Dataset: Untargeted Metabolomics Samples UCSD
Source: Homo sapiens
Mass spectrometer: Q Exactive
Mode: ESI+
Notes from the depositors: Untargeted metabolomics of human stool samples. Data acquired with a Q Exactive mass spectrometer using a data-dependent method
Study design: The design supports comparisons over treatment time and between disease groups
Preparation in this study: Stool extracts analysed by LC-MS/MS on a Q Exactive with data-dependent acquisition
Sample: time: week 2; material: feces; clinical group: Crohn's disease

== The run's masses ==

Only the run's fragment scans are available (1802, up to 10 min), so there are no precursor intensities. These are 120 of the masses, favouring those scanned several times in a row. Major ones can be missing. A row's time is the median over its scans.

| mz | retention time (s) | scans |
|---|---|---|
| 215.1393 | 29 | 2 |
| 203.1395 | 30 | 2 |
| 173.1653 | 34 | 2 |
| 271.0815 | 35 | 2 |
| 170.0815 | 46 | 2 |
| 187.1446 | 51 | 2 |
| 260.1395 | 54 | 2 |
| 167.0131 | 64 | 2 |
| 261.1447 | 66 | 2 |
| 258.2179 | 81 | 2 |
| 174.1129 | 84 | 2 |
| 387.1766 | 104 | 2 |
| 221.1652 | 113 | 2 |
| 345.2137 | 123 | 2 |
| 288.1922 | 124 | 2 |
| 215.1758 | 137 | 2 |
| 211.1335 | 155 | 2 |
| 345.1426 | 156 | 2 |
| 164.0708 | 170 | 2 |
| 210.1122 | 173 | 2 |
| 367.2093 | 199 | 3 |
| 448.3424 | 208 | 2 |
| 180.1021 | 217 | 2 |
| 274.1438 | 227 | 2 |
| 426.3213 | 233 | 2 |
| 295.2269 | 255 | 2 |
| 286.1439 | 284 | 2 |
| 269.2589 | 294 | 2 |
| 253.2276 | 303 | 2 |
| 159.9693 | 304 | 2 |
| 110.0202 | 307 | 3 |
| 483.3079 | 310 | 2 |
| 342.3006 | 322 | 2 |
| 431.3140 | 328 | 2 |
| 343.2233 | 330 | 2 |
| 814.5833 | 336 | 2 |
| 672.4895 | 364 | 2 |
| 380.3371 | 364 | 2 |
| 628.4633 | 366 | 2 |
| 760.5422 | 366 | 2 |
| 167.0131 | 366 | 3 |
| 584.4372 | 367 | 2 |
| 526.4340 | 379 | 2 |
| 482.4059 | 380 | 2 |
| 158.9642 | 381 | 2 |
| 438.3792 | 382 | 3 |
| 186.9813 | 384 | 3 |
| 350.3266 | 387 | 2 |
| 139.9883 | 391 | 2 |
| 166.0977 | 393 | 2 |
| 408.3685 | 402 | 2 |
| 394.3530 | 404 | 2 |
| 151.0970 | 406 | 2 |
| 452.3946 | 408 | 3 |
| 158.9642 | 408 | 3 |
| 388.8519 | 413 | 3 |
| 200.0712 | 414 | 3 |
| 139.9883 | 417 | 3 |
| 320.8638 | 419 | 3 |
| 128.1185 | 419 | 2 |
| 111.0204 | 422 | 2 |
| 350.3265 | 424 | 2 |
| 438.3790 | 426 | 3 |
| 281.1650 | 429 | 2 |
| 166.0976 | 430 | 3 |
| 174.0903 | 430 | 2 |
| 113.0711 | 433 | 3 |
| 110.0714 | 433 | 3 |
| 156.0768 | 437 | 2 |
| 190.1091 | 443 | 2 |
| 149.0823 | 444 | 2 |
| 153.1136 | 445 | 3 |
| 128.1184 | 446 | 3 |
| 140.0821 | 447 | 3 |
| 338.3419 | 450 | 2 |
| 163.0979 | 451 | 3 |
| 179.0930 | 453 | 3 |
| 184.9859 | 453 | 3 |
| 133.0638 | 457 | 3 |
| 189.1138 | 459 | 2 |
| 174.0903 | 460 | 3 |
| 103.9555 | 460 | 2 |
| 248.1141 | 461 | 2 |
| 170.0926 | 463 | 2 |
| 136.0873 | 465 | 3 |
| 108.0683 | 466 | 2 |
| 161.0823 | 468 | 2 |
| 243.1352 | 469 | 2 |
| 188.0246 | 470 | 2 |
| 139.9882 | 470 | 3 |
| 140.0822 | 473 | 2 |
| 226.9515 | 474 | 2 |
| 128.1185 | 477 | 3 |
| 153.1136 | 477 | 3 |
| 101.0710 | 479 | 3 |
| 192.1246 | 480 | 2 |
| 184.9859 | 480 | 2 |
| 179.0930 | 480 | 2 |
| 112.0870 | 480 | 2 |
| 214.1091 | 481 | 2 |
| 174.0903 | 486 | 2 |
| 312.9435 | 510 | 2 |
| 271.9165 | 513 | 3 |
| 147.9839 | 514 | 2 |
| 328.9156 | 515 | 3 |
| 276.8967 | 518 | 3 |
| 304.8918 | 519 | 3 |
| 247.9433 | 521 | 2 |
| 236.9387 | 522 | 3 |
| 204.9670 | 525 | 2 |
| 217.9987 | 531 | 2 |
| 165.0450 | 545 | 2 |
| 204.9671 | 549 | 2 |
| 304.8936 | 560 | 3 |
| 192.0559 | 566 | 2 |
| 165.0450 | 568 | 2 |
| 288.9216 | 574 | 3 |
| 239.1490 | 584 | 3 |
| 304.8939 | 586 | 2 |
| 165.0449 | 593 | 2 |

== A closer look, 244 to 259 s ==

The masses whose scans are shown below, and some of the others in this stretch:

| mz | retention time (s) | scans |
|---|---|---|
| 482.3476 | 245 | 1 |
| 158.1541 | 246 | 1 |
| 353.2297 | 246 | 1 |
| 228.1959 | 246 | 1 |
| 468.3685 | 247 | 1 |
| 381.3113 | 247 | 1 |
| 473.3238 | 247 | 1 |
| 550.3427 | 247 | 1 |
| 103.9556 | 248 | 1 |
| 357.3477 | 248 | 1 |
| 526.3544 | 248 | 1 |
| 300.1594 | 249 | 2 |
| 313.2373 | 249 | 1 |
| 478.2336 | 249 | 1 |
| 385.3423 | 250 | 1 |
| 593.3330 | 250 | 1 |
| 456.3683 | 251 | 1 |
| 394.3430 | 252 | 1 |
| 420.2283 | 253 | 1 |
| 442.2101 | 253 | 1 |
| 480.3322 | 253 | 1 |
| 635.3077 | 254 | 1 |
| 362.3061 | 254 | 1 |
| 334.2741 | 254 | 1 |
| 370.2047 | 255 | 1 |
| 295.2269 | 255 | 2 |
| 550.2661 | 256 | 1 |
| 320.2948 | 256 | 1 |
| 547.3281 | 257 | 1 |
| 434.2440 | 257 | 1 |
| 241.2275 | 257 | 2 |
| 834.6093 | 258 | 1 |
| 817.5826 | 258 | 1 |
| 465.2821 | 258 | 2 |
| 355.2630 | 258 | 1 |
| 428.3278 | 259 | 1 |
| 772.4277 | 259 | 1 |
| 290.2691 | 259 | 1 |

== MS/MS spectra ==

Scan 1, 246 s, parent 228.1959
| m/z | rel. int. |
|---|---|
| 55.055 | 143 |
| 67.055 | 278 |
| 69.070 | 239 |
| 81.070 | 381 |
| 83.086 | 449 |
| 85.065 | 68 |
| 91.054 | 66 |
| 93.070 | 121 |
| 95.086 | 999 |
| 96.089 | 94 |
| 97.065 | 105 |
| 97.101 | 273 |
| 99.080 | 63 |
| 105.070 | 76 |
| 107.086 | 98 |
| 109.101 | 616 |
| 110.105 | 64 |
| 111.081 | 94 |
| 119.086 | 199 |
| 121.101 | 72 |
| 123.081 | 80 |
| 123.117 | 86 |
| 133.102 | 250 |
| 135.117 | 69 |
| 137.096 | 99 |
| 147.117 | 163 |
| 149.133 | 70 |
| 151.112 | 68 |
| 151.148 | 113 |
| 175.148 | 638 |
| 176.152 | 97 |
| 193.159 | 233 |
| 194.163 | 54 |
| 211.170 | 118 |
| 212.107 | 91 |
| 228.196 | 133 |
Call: Ion formula C13H26NO2+; adduct and structure open.
Assigned peaks: 55.055 = C4H7+; 67.055 = C5H7+; 69.070 = C5H9+; 81.070 = C6H9+; 83.086 = C6H11+; 85.065 = C5H9O+; 91.054 = C7H7+; 93.070 = C7H9+; 95.086 = C7H11+; 97.065 = C6H9O+; 97.101 = C7H13+; 99.080 = C6H11O+; 105.070 = C8H9+; 107.086 = C8H11+; 109.101 = C8H13+; 111.081 = C7H11O+; 119.086 = C9H11+; 121.101 = C9H13+; 123.081 = C8H11O+; 123.117 = C9H15+; 133.102 = C10H13+; 135.117 = C10H15+; 147.117 = C11H15+; 149.133 = C11H17+; 151.112 = C10H15O+; 151.148 = C11H19+; 175.148 = C13H19+; 193.159 = C13H21O+; 211.170 = C13H23O2+; 228.196 = C13H26NO2+ (precursor)

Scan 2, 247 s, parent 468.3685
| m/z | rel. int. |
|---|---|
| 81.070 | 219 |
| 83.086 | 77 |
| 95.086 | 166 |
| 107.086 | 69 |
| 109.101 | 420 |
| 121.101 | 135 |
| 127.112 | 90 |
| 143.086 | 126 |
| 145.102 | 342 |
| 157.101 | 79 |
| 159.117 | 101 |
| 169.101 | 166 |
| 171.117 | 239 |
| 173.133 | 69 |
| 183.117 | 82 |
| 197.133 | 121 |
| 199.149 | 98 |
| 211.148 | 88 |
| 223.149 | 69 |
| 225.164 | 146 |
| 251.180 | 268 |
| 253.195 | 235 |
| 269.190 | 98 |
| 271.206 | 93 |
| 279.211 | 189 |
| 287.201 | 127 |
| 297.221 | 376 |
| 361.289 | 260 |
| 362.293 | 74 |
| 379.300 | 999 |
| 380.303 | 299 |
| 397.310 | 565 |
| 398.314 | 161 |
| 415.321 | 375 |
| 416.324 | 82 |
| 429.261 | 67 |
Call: Ion C27H50NO5+, likely [M+NH4]+ of C27H46O5; structure open.
Assigned peaks: 81.070 = C6H9+; 83.086 = C6H11+; 95.086 = C7H11+; 107.086 = C8H11+; 109.101 = C8H13+; 121.101 = C9H13+; 127.112 = C8H15O+; 143.086 = C11H11+; 145.102 = C11H13+; 157.101 = C12H13+; 159.117 = C12H15+; 169.101 = C13H13+; 171.117 = C13H15+; 173.133 = C13H17+; 183.117 = C14H15+; 197.133 = C15H17+; 199.149 = C15H19+; 211.148 = C16H19+; 223.149 = C17H19+; 225.164 = C17H21+; 251.180 = C19H23+; 253.195 = C19H25+; 379.300 = C27H39O+; 397.310 = C27H41O2+; 415.321 = C27H43O3+

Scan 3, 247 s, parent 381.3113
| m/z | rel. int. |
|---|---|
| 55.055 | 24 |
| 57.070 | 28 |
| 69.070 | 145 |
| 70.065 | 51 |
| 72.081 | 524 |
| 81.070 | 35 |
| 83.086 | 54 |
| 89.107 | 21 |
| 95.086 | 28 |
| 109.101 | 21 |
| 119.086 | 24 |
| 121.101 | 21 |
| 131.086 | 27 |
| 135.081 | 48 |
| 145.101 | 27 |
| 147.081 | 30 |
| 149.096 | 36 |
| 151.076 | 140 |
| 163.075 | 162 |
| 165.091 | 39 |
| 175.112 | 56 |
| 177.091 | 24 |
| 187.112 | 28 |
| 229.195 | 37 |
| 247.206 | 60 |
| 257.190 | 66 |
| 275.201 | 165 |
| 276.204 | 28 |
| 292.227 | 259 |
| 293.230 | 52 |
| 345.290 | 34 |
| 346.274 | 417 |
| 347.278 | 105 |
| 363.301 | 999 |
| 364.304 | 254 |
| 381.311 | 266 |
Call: Ion formula C22H41N2O3+; adduct and structure open.
Assigned peaks: 69.070 = C5H9+; 70.065 = C4H8N+; 72.081 = C4H10N+; 83.086 = C6H11+; 135.081 = C9H11O+; 151.076 = C9H11O2+; 163.075 = C10H11O2+; 175.112 = C12H15O+; 247.206 = C17H27O+; 292.227 = C18H30NO2+; 346.274 = C22H36NO2+; 363.301 = C22H39N2O2+; 381.311 = C22H41N2O3+ (precursor)

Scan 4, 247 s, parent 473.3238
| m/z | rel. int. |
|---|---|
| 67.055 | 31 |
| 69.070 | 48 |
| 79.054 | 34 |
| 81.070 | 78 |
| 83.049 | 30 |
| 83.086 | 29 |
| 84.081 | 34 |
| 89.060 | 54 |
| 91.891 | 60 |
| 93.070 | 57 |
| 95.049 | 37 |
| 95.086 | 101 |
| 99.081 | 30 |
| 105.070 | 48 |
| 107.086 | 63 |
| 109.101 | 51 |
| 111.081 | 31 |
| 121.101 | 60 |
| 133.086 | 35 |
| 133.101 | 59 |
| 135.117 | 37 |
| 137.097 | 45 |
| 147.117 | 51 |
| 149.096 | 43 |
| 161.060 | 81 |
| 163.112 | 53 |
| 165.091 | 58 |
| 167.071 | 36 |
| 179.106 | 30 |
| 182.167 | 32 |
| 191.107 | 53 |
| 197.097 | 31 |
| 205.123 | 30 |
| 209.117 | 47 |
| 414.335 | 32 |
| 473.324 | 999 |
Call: Appears at about the same time as scan 2, and together they fit one molecule, C27H46O5, as [M+NH4]+ there and [M+Na]+ here. Without that clue: Low-mass fragments fit 163.112 C11H15O+, 149.096 C10H13O+, 147.117 C11H15+, 137.097 C9H13O+, 135.117 C10H15+, 133.101 C10H13+, 133.086 C6H13O3+, 121.101 C9H13+, 111.081 C7H11O+, 109.101 C8H13+, 107.086 C8H11+, 105.070 C8H9+, 99.081 C6H11O+, 95.086 C7H11+, 95.049 C6H7O+, 93.070 C7H9+, 89.060 C4H9O2+, 84.081 C5H10N+, 83.086 C6H11+, 83.049 C5H7O+, 81.070 C6H9+, 79.054 C6H7+, 69.070 C5H9+, 67.055 C5H7+.

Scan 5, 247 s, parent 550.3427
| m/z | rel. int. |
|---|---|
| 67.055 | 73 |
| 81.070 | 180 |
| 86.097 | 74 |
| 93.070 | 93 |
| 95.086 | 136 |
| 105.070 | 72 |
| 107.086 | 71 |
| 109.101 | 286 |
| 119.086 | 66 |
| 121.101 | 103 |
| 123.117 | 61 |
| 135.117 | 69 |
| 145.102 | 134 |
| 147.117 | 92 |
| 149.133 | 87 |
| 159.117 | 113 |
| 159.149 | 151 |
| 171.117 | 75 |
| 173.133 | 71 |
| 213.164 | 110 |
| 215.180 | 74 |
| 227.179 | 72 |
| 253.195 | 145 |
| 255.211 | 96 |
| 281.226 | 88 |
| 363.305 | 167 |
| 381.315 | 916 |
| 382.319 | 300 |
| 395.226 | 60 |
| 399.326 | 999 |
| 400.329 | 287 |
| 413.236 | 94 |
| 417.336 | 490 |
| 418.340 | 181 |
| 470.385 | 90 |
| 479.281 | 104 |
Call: Ion C27H52NO8S+, likely [M+NH4]+ of C27H48O8S; structure open.

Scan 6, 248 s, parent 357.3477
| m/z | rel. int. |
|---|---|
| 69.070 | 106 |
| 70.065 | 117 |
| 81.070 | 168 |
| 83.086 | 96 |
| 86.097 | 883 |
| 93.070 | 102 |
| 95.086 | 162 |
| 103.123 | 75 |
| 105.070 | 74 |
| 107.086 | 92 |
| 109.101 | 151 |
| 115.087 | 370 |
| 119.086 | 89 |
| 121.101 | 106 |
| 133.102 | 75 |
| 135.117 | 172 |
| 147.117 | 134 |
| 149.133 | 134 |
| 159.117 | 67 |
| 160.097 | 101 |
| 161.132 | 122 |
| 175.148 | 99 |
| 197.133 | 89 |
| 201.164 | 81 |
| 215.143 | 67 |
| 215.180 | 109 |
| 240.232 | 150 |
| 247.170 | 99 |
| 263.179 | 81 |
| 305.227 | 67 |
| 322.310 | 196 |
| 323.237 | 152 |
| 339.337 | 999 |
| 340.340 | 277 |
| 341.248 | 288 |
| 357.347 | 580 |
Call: Ion C21H45N2O2+, likely [M+H]+ of C21H44N2O2; structure open.
Assigned peaks: 69.070 = C5H9+; 70.065 = C4H8N+; 81.070 = C6H9+; 83.086 = C6H11+; 86.097 = C5H12N+; 93.070 = C7H9+; 95.086 = C7H11+; 103.123 = C5H15N2+; 105.070 = C8H9+; 107.086 = C8H11+; 109.101 = C8H13+; 115.087 = C5H11N2O+; 119.086 = C9H11+; 121.101 = C9H13+; 133.102 = C10H13+; 135.117 = C10H15+; 147.117 = C11H15+; 149.133 = C11H17+; 159.117 = C12H15+; 161.132 = C12H17+; 175.148 = C13H19+; 240.232 = C15H30NO+; 322.310 = C21H40NO+; 339.337 = C21H43N2O+; 357.347 = C21H45N2O2+ (precursor)
Structure candidates for C21H44N2O2 [M+H]+, most likely first: CCCCCCCCCCCCCC(O)CC(=O)NCCCCCN (in silico): 11%; other: 89%

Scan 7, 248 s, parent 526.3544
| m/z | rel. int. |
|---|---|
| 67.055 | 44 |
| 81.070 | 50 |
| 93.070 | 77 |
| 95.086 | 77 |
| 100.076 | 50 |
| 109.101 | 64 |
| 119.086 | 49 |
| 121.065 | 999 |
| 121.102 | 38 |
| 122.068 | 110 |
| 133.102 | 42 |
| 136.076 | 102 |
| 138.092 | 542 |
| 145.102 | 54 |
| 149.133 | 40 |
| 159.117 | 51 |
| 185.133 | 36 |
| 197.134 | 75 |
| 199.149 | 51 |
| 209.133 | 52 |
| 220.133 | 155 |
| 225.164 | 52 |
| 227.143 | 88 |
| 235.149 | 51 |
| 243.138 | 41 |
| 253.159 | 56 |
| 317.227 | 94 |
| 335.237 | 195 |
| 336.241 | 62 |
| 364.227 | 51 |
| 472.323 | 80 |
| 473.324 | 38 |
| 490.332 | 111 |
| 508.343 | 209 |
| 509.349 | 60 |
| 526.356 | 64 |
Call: Ion C32H48NO5+, likely [M+H]+ of C32H47NO5; structure open.
Assigned peaks: 67.055 = C5H7+; 81.070 = C6H9+; 93.070 = C7H9+; 95.086 = C7H11+; 100.076 = C5H10NO+; 109.101 = C8H13+; 119.086 = C9H11+; 121.065 = C8H9O+; 133.102 = C10H13+; 136.076 = C8H10NO+; 138.092 = C8H12NO+; 145.102 = C11H13+; 149.133 = C11H17+; 159.117 = C12H15+; 197.134 = C15H17+; 199.149 = C15H19+; 209.133 = C16H17+; 220.133 = C13H18NO2+; 225.164 = C17H21+; 227.143 = C16H19O+; 235.149 = C18H19+; 243.138 = C16H19O2+; 253.159 = C18H21O+; 317.227 = C24H29+; 335.237 = C24H31O+; 364.227 = C24H30NO2+; 472.323 = C32H42NO2+; 490.332 = C32H44NO3+; 508.343 = C32H46NO4+; 526.356 = C32H48NO5+ (precursor)
Structure candidates for C32H47NO5 [M+H]+, most likely first: CC(CCC(=O)NCCc1ccc(O)cc1)C1CCC2C3C(=O)C(O)C4CC(O)CCC4(C)C3CCC12C (in silico): 10%; other: 90%

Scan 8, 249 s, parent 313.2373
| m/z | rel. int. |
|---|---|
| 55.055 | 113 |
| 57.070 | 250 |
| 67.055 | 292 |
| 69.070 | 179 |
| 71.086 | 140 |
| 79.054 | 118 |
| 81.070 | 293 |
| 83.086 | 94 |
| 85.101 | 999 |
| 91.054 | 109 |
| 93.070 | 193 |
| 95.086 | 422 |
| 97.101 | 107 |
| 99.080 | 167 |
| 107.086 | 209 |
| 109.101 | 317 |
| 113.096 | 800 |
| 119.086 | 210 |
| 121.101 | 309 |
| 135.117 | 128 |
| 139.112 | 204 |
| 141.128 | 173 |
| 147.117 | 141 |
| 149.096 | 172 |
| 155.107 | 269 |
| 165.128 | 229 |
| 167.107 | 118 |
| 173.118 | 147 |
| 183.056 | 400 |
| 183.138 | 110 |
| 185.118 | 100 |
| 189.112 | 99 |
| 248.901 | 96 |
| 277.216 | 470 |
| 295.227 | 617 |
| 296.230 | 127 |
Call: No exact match. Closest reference: FA 18:1;O2 ([M+H-H2O]+ 297.2424), shifted by +15.9949 (+O). Ion formula C18H33O4+. The scaffold is a hypothesis.
Assigned peaks: 55.055 = C4H7+; 57.070 = C4H9+; 67.055 = C5H7+; 69.070 = C5H9+; 71.086 = C5H11+; 79.054 = C6H7+; 81.070 = C6H9+; 83.086 = C6H11+; 85.101 = C6H13+; 91.054 = C7H7+; 93.070 = C7H9+; 95.086 = C7H11+; 97.101 = C7H13+; 99.080 = C6H11O+; 107.086 = C8H11+; 109.101 = C8H13+; 113.096 = C7H13O+; 119.086 = C9H11+; 121.101 = C9H13+; 135.117 = C10H15+; 139.112 = C9H15O+; 147.117 = C11H15+; 149.096 = C10H13O+; 165.128 = C11H17O+; 167.107 = C10H15O2+; 183.138 = C11H19O2+; 277.216 = C18H29O2+; 295.227 = C18H31O3+

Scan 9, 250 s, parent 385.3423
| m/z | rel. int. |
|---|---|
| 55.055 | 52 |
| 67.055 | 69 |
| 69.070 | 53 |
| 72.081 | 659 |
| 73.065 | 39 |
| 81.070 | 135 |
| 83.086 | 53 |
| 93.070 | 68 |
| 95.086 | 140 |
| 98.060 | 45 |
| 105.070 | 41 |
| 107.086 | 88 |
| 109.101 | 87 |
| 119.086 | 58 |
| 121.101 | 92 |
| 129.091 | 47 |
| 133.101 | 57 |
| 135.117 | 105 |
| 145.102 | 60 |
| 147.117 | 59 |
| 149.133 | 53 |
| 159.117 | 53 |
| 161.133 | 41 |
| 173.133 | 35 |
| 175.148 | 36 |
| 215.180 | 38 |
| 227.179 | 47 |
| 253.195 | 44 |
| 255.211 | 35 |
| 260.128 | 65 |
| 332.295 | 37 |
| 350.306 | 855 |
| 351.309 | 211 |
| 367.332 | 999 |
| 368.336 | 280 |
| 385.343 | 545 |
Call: Ion C22H45N2O3+, likely [M+H]+ of C22H44N2O3; structure open.
Assigned peaks: 55.055 = C4H7+; 67.055 = C5H7+; 69.070 = C5H9+; 72.081 = C4H10N+; 81.070 = C6H9+; 83.086 = C6H11+; 93.070 = C7H9+; 95.086 = C7H11+; 98.060 = C5H8NO+; 105.070 = C8H9+; 107.086 = C8H11+; 109.101 = C8H13+; 119.086 = C9H11+; 121.101 = C9H13+; 129.091 = C7H13O2+; 133.101 = C10H13+; 135.117 = C10H15+; 145.102 = C11H13+; 147.117 = C11H15+; 149.133 = C11H17+; 159.117 = C12H15+; 161.133 = C12H17+; 350.306 = C22H40NO2+; 367.332 = C22H43N2O2+; 385.343 = C22H45N2O3+ (precursor)

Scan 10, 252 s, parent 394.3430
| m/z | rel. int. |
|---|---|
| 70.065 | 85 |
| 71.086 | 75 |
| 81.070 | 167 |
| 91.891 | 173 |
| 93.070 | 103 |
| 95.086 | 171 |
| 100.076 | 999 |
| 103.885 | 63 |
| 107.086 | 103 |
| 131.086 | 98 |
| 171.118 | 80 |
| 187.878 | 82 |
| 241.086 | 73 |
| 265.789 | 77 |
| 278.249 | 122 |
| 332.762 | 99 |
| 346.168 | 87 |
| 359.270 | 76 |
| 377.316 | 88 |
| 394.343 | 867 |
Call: Ion C23H44N3O2+, likely [M+H]+ of C23H43N3O2; structure open. A better scan would help confirm this.
Assigned peaks: 70.065 = C4H8N+; 71.086 = C5H11+; 81.070 = C6H9+; 93.070 = C7H9+; 95.086 = C7H11+; 100.076 = C5H10NO+; 107.086 = C8H11+; 131.086 = C10H11+; 171.118 = C13H15+; 278.249 = C18H32NO+; 377.316 = C23H41N2O2+; 394.343 = C23H44N3O2+ (precursor)
Structure candidates for C23H43N3O2 [M+H]+, most likely first: CCCCCC=CCC=CCCCC(=O)NCCCCNCCCNC(C)=O (in silico): 13%; other: 87%

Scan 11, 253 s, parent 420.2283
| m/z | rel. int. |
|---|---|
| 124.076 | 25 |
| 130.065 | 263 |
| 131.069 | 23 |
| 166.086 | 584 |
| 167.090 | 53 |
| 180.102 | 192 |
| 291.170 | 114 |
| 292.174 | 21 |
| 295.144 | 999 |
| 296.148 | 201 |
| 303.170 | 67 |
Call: Best ion formula, uncertain: C25H30N3O3+.
Assigned peaks: 130.065 = C9H8N+; 166.086 = C9H12NO2+; 180.102 = C10H14NO2+; 291.170 = C16H23N2O3+; 295.144 = C18H19N2O2+; 303.170 = C17H23N2O3+

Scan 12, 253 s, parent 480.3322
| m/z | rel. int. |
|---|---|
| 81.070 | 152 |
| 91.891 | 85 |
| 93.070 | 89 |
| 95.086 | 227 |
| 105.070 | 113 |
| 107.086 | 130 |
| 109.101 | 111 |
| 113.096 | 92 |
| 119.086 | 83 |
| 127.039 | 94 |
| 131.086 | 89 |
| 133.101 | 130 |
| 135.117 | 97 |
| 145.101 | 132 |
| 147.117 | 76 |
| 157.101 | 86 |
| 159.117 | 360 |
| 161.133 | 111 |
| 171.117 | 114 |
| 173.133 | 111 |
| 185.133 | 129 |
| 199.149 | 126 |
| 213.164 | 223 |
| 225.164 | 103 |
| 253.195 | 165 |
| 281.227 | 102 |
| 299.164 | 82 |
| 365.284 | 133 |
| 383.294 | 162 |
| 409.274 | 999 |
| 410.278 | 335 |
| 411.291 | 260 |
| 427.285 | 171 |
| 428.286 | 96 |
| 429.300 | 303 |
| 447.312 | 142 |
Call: Ion C27H46NO6+, likely [M+NH4]+ of C27H42O6; structure open.
Assigned peaks: 81.070 = C6H9+; 93.070 = C7H9+; 95.086 = C7H11+; 105.070 = C8H9+; 107.086 = C8H11+; 109.101 = C8H13+; 113.096 = C7H13O+; 119.086 = C9H11+; 127.039 = C6H7O3+; 131.086 = C10H11+; 133.101 = C10H13+; 135.117 = C10H15+; 145.101 = C11H13+; 147.117 = C11H15+; 157.101 = C12H13+; 159.117 = C12H15+; 161.133 = C12H17+; 171.117 = C13H15+; 173.133 = C13H17+; 185.133 = C14H17+; 199.149 = C15H19+; 213.164 = C16H21+; 225.164 = C17H21+; 253.195 = C19H25+; 365.284 = C26H37O+; 383.294 = C26H39O2+; 409.274 = C27H37O3+; 427.285 = C27H39O4+

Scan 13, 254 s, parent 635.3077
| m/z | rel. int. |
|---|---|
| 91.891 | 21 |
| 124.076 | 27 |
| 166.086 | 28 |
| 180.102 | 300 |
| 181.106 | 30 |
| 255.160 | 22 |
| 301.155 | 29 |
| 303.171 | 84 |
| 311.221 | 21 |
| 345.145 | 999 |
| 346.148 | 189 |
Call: Ion C34H43N4O8+, likely [M+H]+ of C34H42N4O8; structure open.
Assigned peaks: 180.102 = C10H14NO2+; 303.171 = C17H23N2O3+; 345.145 = C18H21N2O5+

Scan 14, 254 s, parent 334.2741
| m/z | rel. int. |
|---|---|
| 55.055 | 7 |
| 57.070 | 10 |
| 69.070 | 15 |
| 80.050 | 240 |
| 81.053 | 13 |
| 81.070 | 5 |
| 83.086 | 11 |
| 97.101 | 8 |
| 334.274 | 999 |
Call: [M]+ of C21H36NO2; probably 16-pyridin-1-ium-1-ylhexadecanoic acid, O=C(O)CCCCCCCCCCCCCCC[n+]1ccccc1 or a near isomer.
Assigned peaks: 57.070 = C4H9+; 69.070 = C5H9+; 80.050 = C5H6N+; 83.086 = C6H11+; 334.274 = C21H36NO2+ (precursor)

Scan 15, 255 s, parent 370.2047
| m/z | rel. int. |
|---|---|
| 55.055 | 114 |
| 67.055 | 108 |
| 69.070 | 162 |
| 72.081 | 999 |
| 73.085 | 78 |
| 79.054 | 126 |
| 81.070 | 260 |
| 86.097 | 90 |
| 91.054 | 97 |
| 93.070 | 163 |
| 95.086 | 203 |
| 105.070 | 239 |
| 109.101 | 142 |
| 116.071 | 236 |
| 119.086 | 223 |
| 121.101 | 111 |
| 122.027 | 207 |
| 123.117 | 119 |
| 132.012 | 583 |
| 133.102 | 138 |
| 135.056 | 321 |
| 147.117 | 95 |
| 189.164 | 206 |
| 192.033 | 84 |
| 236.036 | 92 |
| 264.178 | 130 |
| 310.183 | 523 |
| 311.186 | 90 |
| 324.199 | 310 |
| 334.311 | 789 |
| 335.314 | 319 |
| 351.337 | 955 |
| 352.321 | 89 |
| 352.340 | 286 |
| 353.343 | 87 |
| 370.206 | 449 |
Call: Best ion formula, uncertain: C19H32NO4S+.
Assigned peaks: 55.055 = C4H7+; 67.055 = C5H7+; 69.070 = C5H9+; 72.081 = C4H10N+; 79.054 = C6H7+; 81.070 = C6H9+; 86.097 = C5H12N+; 91.054 = C7H7+; 93.070 = C7H9+; 95.086 = C7H11+; 105.070 = C8H9+; 109.101 = C8H13+; 116.071 = C5H10NO2+; 119.086 = C9H11+; 121.101 = C9H13+; 122.027 = C3H8NO2S+; 123.117 = C9H15+; 132.012 = C4H6NO2S+; 133.102 = C10H13+; 147.117 = C11H15+; 189.164 = C14H21+; 192.033 = C6H10NO4S+; 264.178 = C16H26NS+; 310.183 = C17H28NO2S+; 324.199 = C18H30NO2S+; 370.206 = C19H32NO4S+ (precursor)

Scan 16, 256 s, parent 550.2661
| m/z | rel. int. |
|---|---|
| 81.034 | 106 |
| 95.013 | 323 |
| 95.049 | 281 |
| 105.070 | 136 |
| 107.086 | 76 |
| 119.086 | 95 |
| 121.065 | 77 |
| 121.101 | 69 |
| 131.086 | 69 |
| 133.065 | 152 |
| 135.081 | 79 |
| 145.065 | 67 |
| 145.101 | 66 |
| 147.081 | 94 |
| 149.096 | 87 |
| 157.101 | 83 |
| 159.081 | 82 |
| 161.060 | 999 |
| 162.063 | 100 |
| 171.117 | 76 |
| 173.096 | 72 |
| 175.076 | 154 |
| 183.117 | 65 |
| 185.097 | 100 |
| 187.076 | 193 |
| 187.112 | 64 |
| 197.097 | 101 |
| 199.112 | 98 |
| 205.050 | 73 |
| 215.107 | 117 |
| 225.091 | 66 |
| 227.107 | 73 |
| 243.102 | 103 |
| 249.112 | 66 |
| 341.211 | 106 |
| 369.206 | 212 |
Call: Ion C28H40NO10+, likely [M+NH4]+ of C28H36O10; structure open.
Assigned peaks: 81.034 = C5H5O+; 95.013 = C5H3O2+; 95.049 = C6H7O+; 105.070 = C8H9+; 107.086 = C8H11+; 119.086 = C9H11+; 121.065 = C8H9O+; 121.101 = C9H13+; 131.086 = C10H11+; 133.065 = C9H9O+; 135.081 = C9H11O+; 145.065 = C10H9O+; 145.101 = C11H13+; 147.081 = C10H11O+; 149.096 = C10H13O+; 157.101 = C12H13+; 159.081 = C11H11O+; 161.060 = C10H9O2+; 171.117 = C13H15+; 173.096 = C12H13O+; 175.076 = C11H11O2+; 183.117 = C14H15+; 185.097 = C13H13O+; 187.076 = C12H11O2+; 187.112 = C13H15O+; 197.097 = C14H13O+; 199.112 = C14H15O+; 205.050 = C11H9O4+; 215.107 = C14H15O2+; 225.091 = C15H13O2+; 227.107 = C15H15O2+; 243.102 = C15H15O3+; 249.112 = C14H17O4+; 341.211 = C22H29O3+; 369.206 = C23H29O4+
Structure candidates for C28H36O10 [M+NH4]+, most likely first: Nomilinic acid, CC(=O)OC(CC(=O)O)C1(C)C(C(C)(C)O)CC(=O)C2(C)C1CCC1(C)C(c3ccoc3)OC(=O)C3OC312: 34%; CC(=O)OC1CC2C(C)(C)OC(=O)CC(O)C2(C)C2C(O)CC3(C)C(c4ccoc4)OC(=O)C4OC43C12C: 3%; other: 63%

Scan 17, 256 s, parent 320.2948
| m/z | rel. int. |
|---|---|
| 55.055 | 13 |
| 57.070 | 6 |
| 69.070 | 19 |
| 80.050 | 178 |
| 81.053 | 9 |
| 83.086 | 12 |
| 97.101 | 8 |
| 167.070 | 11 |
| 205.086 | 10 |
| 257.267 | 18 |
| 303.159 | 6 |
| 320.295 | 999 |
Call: Ion C21H38NO+, likely [M]+ of C21H38NO; structure open.
Assigned peaks: 55.055 = C4H7+; 69.070 = C5H9+; 80.050 = C5H6N+; 83.086 = C6H11+; 97.101 = C7H13+; 320.295 = C21H38NO+ (precursor)
Structure candidates for C21H38NO [M]+, most likely first: 16-pyridin-1-ium-1-ylhexadecan-1-ol, OCCCCCCCCCCCCCCCC[n+]1ccccc1: 16%; other: 84%

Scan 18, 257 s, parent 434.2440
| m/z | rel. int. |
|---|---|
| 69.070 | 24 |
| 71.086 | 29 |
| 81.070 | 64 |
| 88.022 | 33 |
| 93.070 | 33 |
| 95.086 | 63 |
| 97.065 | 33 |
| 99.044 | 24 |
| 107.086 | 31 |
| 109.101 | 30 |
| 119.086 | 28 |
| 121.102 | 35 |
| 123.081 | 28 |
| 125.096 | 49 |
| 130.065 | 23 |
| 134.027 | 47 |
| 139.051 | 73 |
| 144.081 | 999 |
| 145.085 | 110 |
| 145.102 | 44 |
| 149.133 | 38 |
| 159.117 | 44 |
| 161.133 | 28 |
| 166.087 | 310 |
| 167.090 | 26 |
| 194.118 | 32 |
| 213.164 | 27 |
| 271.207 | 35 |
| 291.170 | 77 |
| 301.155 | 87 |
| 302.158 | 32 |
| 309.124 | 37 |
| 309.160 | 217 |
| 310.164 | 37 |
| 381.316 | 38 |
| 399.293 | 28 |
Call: Ranked ion formulas (unconfirmed): C26H32N3O3+, score 0.76. If right, neutral C26H31N3O3, [M+H]+. Assuming C26H32N3O3+: assigned product ions: 309.160 C19H21N2O2+, 301.155 C17H21N2O3+, 291.170 C16H23N2O3+, 166.087 C9H12NO2+, 159.117 C12H15+, 145.102 C11H13+, 144.081 C10H10N+, 139.051 C6H7N2O2+, 125.096 C8H13O+, 95.086 C7H11+, 81.070 C6H9+.

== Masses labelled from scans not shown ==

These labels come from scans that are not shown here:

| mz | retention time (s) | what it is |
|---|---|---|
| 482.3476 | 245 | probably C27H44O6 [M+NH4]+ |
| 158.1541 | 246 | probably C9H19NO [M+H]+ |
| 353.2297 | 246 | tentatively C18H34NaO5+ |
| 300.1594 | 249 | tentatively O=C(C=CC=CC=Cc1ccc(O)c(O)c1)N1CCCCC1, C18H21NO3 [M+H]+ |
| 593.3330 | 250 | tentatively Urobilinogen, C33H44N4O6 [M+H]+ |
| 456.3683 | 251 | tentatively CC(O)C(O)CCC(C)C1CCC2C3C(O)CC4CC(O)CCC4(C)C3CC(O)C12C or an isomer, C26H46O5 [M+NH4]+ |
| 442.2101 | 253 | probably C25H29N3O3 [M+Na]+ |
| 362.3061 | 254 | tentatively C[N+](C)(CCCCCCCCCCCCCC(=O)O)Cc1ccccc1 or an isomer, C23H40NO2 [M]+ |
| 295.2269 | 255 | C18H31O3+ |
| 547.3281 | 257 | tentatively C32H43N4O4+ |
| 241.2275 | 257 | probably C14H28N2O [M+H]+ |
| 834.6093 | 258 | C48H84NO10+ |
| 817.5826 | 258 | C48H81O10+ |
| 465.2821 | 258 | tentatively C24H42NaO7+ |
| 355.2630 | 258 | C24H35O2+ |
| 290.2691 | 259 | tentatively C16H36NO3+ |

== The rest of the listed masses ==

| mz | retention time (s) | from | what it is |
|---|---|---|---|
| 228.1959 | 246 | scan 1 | C13H26NO2+ |
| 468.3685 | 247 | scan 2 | probably C27H46O5 [M+NH4]+ |
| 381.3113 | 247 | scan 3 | C22H41N2O3+ |
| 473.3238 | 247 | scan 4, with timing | probably [M+Na]+ of the molecule that gives 468.3685 (C27H46O5) |
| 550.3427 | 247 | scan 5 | probably C27H48O8S [M+NH4]+ |
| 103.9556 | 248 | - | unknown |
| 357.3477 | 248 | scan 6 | probably C21H44N2O2 [M+H]+ |
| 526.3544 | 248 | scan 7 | probably C32H47NO5 [M+H]+ |
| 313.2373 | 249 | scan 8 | C18H33O4+ |
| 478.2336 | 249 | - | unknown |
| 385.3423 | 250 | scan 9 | probably C22H44N2O3 [M+H]+ |
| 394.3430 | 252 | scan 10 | probably C23H43N3O2 [M+H]+ |
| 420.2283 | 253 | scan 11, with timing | probably [M+H]+ of the molecule that gives 442.2101 (C25H29N3O3) |
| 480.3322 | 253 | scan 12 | probably C27H42O6 [M+NH4]+ |
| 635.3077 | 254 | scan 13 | probably C34H42N4O8 [M+H]+ |
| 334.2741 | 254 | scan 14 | likely 16-pyridin-1-ium-1-ylhexadecanoic acid or an isomer, C21H36NO2 [M]+ |
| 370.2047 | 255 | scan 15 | tentatively C19H32NO4S+ |
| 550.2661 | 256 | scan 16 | probably C28H36O10 [M+NH4]+ |
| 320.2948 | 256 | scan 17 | probably C21H38NO [M]+ |
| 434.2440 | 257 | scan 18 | unknown |
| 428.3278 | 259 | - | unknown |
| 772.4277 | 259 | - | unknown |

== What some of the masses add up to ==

- At 247 s, 2 masses probably come from one molecule, C27H46O5: 468.3685 [M+NH4]+ and 473.3238 [M+Na]+.
- At 253 s, 2 masses probably come from one molecule, C25H29N3O3: 442.2101 [M+Na]+ and 420.2283 [M+H]+.